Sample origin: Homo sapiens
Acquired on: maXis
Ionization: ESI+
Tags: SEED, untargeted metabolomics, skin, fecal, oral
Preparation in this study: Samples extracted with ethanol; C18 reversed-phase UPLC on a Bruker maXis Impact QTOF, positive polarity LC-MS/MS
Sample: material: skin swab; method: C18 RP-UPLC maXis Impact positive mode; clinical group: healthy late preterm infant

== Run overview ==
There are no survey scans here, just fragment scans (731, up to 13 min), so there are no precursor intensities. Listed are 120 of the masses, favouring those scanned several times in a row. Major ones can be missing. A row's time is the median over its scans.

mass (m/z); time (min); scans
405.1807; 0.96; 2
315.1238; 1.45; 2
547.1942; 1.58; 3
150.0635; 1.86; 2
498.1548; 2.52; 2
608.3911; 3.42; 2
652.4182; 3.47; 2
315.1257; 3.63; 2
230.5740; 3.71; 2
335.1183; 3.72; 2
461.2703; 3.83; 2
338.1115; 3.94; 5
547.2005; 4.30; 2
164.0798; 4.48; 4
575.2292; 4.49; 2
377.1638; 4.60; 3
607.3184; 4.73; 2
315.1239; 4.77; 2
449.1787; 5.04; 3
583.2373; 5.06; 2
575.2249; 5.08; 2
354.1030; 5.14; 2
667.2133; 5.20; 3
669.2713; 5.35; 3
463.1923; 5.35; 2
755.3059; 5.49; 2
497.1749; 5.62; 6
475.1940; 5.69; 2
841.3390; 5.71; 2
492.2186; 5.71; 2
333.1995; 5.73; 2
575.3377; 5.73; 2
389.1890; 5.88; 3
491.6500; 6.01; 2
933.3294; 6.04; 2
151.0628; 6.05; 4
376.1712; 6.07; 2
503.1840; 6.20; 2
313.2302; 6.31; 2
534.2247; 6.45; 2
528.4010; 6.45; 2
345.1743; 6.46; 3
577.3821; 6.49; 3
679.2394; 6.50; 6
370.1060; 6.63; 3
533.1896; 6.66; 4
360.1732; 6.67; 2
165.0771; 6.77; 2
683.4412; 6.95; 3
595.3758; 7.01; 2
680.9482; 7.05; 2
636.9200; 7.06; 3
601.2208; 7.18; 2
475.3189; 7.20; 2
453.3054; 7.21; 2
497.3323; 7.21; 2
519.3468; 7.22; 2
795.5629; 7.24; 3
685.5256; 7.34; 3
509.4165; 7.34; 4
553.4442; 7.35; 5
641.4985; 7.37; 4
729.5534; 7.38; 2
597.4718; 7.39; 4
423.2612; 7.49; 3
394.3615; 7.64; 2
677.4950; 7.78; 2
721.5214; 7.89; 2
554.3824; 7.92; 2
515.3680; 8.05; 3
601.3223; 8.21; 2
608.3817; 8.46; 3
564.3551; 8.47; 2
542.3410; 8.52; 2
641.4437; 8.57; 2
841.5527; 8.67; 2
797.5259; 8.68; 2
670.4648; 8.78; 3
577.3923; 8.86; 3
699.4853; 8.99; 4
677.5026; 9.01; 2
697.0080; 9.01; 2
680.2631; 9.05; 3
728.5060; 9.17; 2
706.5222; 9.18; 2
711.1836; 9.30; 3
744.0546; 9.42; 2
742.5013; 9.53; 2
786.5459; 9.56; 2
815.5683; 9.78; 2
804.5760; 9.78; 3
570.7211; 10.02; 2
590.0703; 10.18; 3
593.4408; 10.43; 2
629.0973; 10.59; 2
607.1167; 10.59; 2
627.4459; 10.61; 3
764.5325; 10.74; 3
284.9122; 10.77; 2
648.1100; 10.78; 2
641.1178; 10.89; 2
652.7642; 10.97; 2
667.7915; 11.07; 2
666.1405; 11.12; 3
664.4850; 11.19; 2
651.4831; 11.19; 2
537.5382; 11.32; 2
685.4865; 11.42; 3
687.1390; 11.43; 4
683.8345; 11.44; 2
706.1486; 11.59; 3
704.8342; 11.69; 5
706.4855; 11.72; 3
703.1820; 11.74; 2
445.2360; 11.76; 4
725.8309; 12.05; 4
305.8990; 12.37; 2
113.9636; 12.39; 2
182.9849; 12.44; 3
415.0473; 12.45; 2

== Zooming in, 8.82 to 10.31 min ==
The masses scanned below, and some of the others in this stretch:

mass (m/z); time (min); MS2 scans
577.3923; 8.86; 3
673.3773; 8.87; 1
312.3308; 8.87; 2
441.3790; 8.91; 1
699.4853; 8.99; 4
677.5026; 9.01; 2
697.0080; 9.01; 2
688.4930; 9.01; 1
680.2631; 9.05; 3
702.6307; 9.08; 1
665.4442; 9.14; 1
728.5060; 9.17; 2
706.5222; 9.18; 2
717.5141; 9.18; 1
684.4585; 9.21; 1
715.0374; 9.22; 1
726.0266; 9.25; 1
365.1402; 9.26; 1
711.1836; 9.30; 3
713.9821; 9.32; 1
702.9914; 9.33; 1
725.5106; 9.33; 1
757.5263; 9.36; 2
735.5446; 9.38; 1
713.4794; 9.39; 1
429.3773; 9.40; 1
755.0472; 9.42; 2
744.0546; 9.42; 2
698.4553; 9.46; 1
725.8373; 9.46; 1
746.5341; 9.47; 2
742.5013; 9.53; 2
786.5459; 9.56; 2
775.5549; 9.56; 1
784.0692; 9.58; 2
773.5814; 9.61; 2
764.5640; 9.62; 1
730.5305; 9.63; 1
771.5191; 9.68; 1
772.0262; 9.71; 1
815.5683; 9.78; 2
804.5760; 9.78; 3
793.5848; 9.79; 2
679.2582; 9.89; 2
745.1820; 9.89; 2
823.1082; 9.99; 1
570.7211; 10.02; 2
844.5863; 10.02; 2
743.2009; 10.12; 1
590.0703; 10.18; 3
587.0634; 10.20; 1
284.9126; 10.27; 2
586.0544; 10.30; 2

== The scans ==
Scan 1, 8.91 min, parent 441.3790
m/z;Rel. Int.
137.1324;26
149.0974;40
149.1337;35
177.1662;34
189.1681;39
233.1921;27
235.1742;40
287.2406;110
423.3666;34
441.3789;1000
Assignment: Likely 11-oxo-alpha-amyrin, CC1CCC2(C)CCC3(C)C(=CC(=O)C4C5(C)CCC(O)C(C)(C)C5CCC43C)C2C1C (C30H48O2, [M+H]+). (p = 0.71). Likely class: Prenol lipids.
Possible structures for C30H48O2 [M+H]+ (probability): 0.71 11-oxo-alpha-amyrin, CC1CCC2(C)CCC3(C)C(=CC(=O)C4C5(C)CCC(O)C(C)(C)C5CCC43C)C2C1C | 0.16 11-oxo-beta-amyrin, CC1(C)CCC2(C)CCC3(C)C(=CC(=O)C4C5(C)CCC(O)C(C)(C)C5CCC43C)C2C1 | 0.13 none of these
Assigned peaks: 137.1324 C10H17+ | 149.0974 C10H13O+ | 149.1337 C11H17+ | 177.1662 C13H21+ | 233.1921 C16H25O+ | 287.2406 C20H31O+ (C10H18O lost) | 423.3666 C30H47O+ (H2O lost)

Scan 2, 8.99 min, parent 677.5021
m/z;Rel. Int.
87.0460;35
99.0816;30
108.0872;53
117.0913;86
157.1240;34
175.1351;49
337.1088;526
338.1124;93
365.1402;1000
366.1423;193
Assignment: Ion formula probably C37H70N2NaO7+. A better scan would help confirm this.

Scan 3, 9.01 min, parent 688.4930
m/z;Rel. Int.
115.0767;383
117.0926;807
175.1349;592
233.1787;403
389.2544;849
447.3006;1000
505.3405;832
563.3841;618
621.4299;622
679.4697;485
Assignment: Ion formula probably C37H70NO10+. This ion alone may not settle the call. (p = 0.62).
Assigned peaks: 115.0767 C6H11O2+ | 117.0926 C6H13O2+ | 175.1349 C9H19O3+ | 389.2544 C20H37O7+ | 447.3006 C23H43O8+ | 505.3405 C26H49O9+ (C11H21NO lost) | 563.3841 C29H55O10+ (C8H15N lost) | 621.4299 C36H61O8+

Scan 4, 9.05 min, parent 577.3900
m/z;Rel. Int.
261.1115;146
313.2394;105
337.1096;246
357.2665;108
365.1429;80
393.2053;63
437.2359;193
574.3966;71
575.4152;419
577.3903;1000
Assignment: Ion formula probably C28H58NaO10+.

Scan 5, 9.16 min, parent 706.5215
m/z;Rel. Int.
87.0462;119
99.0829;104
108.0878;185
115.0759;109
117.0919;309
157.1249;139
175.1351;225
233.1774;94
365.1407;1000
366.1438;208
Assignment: Ion formula probably C41H73NO6P+. This ion alone may not settle the call.

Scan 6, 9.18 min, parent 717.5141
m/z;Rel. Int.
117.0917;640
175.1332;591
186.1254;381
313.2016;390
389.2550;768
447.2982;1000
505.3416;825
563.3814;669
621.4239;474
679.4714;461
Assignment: Formula: undetermined. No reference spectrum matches.

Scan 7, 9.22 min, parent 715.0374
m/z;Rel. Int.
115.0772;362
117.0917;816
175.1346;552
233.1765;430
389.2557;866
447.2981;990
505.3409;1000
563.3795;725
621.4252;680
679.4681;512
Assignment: Low-mass fragments fit 115.0772 C6H11O2+. Formula: undetermined. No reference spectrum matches.

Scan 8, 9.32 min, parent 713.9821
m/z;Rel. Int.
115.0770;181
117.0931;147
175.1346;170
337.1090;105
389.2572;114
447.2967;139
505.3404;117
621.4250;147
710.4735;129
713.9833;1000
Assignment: Low-mass fragments fit 117.0931 C6H13O2+. Formula: undetermined. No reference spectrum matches.

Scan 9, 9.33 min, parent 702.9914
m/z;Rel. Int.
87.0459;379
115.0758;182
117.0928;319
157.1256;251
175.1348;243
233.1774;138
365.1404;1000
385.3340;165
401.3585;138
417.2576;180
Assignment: Low-mass fragments fit 117.0928 C6H13O2+, 87.0459 C4H7O2+. Formula: undetermined. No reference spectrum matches.

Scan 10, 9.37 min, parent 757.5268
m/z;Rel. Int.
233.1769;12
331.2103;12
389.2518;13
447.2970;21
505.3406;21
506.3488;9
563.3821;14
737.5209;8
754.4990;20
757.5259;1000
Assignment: Ion formula probably C42H75N2NaO6P+. This ion alone may not settle the call. (p = 0.87)

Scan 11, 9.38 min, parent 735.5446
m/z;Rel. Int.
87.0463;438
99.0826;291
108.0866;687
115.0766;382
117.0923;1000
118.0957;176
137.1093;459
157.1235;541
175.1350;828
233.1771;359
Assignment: Ion formula probably C42H76N2O6P+. A better scan would help confirm this. (p = 0.88).
Assigned peaks: 115.0766 C6H11O2+ | 117.0923 C6H13O2+ | 157.1235 C9H17O2+

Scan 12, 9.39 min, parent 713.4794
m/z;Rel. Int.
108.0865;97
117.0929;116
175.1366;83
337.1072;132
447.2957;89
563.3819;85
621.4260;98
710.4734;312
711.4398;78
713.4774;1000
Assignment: Low-mass fragments fit 117.0929 C6H13O2+. Formula: undetermined. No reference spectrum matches.

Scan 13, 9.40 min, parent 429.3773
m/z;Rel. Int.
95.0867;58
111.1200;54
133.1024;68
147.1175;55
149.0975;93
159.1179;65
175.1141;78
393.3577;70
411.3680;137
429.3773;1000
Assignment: Ion formula probably C29H49O2+. (p = 0.55).
Assigned peaks: 95.0867 C7H11+ | 133.1024 C10H13+ | 147.1175 C11H15+ | 149.0975 C10H13O+ | 159.1179 C12H15+ | 175.1141 C12H15O+ | 429.3773 precursor

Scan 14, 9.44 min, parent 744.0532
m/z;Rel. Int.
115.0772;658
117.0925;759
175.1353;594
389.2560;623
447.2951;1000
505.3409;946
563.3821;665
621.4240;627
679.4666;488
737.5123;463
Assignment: Low-mass fragments fit 115.0772 C6H11O2+. Formula: undetermined. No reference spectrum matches.

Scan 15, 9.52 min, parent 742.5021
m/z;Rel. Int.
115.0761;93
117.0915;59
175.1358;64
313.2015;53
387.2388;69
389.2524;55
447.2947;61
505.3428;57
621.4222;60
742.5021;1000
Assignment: Ranked ion formulas (unconfirmed): C40H73NO9P+ 0.31. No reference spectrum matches.

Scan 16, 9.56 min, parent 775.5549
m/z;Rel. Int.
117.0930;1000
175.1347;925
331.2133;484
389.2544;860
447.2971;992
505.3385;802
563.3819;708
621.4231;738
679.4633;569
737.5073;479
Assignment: Low-mass fragments fit 117.0930 C6H13O2+. Formula: undetermined. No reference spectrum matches.

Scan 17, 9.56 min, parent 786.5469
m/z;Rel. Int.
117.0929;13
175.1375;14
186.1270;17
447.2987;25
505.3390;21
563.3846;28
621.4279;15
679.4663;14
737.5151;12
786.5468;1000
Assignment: Tentatively the lipid PC O-36:6 (C44H78NO7P, [M+Na]+). This ion alone may not settle the call. (p = 0.66).
Assigned peaks: 117.0929 C6H13O2+ | 786.5468 precursor

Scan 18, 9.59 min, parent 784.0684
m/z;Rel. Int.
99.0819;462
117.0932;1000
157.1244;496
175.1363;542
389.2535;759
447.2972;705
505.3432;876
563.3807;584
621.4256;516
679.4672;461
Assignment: Low-mass fragments fit 157.1244 C9H17O2+. Formula: undetermined. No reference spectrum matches.

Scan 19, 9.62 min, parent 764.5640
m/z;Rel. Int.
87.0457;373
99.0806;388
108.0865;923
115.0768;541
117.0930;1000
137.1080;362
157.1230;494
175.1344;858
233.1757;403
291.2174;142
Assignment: Elutes with scan 17, and the two masses fit one molecule, C44H78NO7P, as [M+Na]+ there and [M+H]+ here. Tentatively the lipid PC O-36:6 (C44H78NO7P, [M+H]+). A better scan would help confirm this. (p = 0.65).
Assigned peaks: 87.0457 C4H7O2+ | 99.0806 C6H11O+ | 115.0768 C6H11O2+ | 117.0930 C6H13O2+ | 157.1230 C9H17O2+ | 175.1344 C9H19O3+ | 233.1757 C12H25O4+

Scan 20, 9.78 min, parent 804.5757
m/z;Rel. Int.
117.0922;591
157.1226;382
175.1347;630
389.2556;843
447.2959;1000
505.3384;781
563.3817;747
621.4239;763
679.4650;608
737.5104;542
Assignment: Formula: undetermined. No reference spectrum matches.

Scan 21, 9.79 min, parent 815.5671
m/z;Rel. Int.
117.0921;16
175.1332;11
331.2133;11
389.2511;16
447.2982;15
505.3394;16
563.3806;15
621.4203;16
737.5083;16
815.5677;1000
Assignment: Ion formula probably C46H81NaO8P+. This ion alone may not settle the call. (p = 0.65).
Assigned peaks: 117.0921 C6H13O2+ | 175.1332 C9H19O3+ | 737.5083 C40H75NaO8P+ (C6H6 lost)

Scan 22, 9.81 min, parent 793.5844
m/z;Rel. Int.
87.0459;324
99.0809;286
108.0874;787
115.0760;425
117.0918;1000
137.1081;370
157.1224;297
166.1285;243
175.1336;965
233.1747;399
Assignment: Low-mass fragments fit 137.1081 C8H13N2+, 87.0459 C4H7O2+. Formula: undetermined. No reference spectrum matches.

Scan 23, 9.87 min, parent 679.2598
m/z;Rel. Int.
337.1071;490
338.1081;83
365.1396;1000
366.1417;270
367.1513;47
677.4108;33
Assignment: Ranked ion formulas (unconfirmed): C33H43O15+ 0.40. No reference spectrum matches.

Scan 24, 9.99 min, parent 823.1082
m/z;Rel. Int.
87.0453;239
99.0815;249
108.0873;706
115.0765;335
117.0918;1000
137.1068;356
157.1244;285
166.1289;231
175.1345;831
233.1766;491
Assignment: Low-mass fragments fit 157.1244 C9H17O2+, 87.0453 C4H7O2+. Formula: undetermined. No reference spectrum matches.

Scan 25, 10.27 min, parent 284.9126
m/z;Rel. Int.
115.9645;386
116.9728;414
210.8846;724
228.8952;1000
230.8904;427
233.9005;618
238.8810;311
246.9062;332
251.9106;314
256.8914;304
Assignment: Reads as inorganic or metal-containing ion. (p = 0.80)

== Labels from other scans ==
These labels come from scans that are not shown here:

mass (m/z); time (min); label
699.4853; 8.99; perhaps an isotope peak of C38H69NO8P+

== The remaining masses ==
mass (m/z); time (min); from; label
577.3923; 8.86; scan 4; tentatively C28H58NaO10+
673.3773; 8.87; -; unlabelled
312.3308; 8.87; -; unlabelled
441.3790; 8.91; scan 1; likely 11-oxo-alpha-amyrin, C30H48O2 [M+H]+
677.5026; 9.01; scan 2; tentatively C37H70N2NaO7+
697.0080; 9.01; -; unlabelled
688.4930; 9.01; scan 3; tentatively C37H70NO10+
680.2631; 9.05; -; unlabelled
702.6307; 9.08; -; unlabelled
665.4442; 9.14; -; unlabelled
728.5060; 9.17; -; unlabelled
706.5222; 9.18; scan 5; tentatively C41H73NO6P+
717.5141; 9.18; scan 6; unlabelled
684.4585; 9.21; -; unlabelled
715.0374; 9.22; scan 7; unlabelled
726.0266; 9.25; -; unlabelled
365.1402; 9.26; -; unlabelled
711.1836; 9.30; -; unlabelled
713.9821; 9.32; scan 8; unlabelled
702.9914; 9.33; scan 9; unlabelled
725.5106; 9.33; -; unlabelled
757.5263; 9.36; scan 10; tentatively C42H75N2NaO6P+
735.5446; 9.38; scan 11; tentatively C42H76N2O6P+
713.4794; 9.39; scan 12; unlabelled
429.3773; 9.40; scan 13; tentatively C29H49O2+
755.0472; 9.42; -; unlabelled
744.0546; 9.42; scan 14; unlabelled
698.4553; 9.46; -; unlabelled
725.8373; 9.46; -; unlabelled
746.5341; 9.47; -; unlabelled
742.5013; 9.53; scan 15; unlabelled
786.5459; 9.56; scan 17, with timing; probably [M+Na]+ of the molecule that gives 764.5640 (tentatively PC O-36:6)
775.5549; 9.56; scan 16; unlabelled
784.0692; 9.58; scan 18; unlabelled
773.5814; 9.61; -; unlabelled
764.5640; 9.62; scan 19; tentatively PC O-36:6, C44H78NO7P [M+H]+
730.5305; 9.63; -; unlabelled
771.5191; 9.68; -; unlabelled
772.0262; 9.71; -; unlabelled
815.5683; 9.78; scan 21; tentatively C46H81NaO8P+
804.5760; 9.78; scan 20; unlabelled
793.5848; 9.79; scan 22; unlabelled
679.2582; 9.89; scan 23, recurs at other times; unlabelled (perhaps background, or a peak's tail)
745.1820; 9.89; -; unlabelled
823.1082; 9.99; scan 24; unlabelled
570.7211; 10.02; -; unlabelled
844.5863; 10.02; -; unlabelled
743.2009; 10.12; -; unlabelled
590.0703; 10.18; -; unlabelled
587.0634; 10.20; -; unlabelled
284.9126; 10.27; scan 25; probably an inorganic or metal-containing ion
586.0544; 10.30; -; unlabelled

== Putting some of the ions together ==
- At 9.62 min, 2 masses probably come from one molecule, tentatively PC O-36:6 (C44H78NO7P): 764.5640 [M+H]+ and 786.5459 [M+Na]+.